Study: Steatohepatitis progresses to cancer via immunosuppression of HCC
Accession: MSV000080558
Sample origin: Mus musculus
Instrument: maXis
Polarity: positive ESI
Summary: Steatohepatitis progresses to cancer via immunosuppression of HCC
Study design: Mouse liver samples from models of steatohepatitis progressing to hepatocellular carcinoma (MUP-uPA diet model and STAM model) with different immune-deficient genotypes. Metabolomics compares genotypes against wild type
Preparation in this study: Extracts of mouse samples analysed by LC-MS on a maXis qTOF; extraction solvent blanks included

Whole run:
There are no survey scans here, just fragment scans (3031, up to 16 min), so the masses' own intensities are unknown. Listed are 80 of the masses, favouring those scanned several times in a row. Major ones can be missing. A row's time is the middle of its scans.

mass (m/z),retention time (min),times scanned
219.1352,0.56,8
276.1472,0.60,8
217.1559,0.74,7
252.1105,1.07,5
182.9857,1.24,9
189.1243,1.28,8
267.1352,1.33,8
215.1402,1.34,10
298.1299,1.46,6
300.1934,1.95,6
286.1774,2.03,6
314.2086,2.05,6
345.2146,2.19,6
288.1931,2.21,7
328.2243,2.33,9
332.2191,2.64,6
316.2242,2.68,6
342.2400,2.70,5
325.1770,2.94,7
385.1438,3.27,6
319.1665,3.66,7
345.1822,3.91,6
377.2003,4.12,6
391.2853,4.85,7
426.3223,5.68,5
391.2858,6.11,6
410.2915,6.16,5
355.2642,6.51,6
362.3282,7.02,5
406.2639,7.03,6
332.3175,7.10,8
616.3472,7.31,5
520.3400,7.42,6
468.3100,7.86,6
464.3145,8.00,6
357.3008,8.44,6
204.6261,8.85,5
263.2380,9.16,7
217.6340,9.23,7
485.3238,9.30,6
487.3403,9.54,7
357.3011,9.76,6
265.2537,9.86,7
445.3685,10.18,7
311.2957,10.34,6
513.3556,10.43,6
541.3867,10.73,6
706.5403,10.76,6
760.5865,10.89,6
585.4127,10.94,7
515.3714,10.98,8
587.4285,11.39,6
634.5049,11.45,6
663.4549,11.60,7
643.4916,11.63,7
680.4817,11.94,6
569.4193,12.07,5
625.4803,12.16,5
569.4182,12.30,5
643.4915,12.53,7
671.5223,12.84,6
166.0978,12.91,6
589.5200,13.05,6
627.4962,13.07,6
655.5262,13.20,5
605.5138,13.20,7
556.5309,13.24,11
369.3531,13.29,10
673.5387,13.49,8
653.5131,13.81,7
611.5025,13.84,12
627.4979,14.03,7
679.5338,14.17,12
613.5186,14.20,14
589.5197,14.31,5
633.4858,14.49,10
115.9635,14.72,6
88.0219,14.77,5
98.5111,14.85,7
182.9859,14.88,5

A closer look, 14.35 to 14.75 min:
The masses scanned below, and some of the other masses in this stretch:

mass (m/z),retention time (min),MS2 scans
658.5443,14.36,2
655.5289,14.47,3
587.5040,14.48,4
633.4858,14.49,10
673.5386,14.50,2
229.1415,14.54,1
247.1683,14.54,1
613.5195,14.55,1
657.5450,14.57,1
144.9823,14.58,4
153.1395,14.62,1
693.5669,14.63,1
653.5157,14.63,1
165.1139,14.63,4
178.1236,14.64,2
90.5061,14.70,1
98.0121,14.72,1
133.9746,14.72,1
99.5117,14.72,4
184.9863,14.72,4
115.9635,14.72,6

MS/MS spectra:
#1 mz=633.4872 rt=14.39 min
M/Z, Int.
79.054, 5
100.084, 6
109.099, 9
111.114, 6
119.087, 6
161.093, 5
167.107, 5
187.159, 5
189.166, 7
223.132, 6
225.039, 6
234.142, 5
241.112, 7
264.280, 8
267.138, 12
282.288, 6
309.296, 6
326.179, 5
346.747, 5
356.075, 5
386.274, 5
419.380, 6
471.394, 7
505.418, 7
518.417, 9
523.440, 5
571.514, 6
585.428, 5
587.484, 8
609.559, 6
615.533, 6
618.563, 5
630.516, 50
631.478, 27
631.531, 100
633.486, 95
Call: Low-mass fragments fit 161.093 C6H13N2O3+, 79.054 C6H7+. No formula scored well. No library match.

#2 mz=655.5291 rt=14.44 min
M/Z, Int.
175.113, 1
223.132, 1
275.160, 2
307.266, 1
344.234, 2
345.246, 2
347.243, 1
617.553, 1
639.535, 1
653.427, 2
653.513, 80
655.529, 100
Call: Ion formula probably C40H72NaO5+. This scan alone may not settle the call.

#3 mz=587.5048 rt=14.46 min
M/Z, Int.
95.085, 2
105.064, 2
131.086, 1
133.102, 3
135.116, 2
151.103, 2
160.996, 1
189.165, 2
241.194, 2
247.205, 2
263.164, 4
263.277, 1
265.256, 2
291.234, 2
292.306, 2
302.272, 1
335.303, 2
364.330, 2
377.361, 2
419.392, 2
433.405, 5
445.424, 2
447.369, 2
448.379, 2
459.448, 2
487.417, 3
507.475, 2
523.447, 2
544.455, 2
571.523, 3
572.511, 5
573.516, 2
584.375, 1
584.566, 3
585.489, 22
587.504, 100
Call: Ion formula probably C38H67O4+.

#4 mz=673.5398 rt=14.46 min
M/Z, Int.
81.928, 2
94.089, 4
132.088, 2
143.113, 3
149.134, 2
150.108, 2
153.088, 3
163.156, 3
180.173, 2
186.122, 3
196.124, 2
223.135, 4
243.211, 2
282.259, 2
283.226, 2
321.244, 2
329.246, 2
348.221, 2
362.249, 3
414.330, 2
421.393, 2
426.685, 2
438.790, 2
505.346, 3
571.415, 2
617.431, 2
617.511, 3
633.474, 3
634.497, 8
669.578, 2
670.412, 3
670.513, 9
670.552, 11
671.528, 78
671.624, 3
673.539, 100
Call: Ion formula probably C40H74NaO6+. Another ion of the same compound would help confirm this.

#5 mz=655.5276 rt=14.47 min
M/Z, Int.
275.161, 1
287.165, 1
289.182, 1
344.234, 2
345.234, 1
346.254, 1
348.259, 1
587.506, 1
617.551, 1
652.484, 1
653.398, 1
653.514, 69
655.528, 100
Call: Ion formula probably C40H72NaO5+. This scan alone may not settle the call.

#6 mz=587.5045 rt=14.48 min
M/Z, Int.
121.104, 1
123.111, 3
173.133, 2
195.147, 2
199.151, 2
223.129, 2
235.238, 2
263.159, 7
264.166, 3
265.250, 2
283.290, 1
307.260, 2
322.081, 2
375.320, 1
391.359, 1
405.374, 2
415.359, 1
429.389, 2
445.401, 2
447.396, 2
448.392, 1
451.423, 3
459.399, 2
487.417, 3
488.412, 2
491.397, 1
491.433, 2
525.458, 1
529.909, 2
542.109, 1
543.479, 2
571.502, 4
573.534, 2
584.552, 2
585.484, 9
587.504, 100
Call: Ion formula probably C38H67O4+. This scan alone may not settle the call.

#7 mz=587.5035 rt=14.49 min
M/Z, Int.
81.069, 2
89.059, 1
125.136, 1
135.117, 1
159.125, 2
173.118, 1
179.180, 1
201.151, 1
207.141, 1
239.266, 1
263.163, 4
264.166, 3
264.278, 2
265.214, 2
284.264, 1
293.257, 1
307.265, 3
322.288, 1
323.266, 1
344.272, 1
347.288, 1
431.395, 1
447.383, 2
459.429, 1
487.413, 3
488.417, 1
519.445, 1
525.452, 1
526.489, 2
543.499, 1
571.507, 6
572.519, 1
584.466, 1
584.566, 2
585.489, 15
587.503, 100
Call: Ion formula probably C38H67O4+. This scan alone may not settle the call.

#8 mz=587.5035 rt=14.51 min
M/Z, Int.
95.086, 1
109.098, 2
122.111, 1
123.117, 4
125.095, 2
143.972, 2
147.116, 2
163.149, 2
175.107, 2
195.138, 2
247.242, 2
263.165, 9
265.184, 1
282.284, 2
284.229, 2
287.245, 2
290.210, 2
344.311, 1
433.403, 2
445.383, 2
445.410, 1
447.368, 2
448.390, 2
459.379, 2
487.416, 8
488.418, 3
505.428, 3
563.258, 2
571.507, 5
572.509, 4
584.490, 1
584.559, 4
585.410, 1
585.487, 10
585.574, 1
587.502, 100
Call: Ion formula probably C38H67O4+. This scan alone may not settle the call.

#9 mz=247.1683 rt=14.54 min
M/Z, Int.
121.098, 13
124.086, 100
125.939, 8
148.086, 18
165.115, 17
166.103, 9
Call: Ion formula probably C12H19N6+. This scan alone may not settle the call.

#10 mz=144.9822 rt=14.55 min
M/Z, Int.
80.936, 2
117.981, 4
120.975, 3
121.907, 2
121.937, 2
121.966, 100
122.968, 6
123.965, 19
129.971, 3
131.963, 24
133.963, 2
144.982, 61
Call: Likely inorganic or metal-containing ion. Estimated probability 0.80.

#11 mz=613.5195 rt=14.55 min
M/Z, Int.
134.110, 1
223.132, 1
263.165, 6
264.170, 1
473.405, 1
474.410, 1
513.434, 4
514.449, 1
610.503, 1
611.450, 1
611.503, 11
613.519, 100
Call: Ion formula probably C40H69O4+. This scan alone may not settle the call.

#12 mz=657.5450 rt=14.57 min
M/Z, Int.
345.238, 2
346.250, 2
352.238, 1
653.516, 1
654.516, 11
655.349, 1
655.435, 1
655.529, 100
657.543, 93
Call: Ion formula probably C40H74NaO5+. This scan alone may not settle the call.

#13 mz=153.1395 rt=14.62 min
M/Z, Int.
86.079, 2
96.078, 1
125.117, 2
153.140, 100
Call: Ion formula probably C9H17N2+.

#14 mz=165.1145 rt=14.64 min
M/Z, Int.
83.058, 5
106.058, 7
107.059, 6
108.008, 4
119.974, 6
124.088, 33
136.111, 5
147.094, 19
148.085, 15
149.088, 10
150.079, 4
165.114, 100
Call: The ion is C8H13N4+. This scan alone may not settle the call.

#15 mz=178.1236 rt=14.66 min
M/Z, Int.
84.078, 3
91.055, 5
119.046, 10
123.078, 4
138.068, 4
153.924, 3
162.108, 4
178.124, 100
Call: Ion formula probably C11H16NO+.

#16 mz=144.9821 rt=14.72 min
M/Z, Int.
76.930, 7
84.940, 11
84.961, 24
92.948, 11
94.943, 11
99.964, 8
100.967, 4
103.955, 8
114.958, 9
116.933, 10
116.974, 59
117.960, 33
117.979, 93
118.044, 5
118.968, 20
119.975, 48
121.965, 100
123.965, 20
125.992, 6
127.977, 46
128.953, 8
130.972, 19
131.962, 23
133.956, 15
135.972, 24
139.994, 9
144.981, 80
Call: Likely inorganic or metal-containing ion. Estimated probability 0.80.

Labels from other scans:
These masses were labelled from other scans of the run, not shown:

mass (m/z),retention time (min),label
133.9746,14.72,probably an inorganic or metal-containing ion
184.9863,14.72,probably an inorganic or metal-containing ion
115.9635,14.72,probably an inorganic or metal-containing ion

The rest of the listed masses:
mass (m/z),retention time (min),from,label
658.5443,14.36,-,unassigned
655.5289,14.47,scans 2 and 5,tentatively C40H72NaO5+
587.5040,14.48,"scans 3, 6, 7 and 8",tentatively C38H67O4+
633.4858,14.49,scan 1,unassigned
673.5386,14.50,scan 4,tentatively C40H74NaO6+
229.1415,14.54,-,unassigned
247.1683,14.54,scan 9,tentatively C12H19N6+
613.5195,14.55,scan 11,tentatively C40H69O4+
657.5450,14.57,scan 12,tentatively C40H74NaO5+
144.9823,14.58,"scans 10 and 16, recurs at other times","probably an inorganic or metal-containing ion (perhaps background, or a peak's tail)"
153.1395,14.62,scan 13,tentatively C9H17N2+
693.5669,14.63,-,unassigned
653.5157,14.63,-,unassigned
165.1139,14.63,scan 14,probably C8H13N4+
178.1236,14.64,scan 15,tentatively C11H16NO+
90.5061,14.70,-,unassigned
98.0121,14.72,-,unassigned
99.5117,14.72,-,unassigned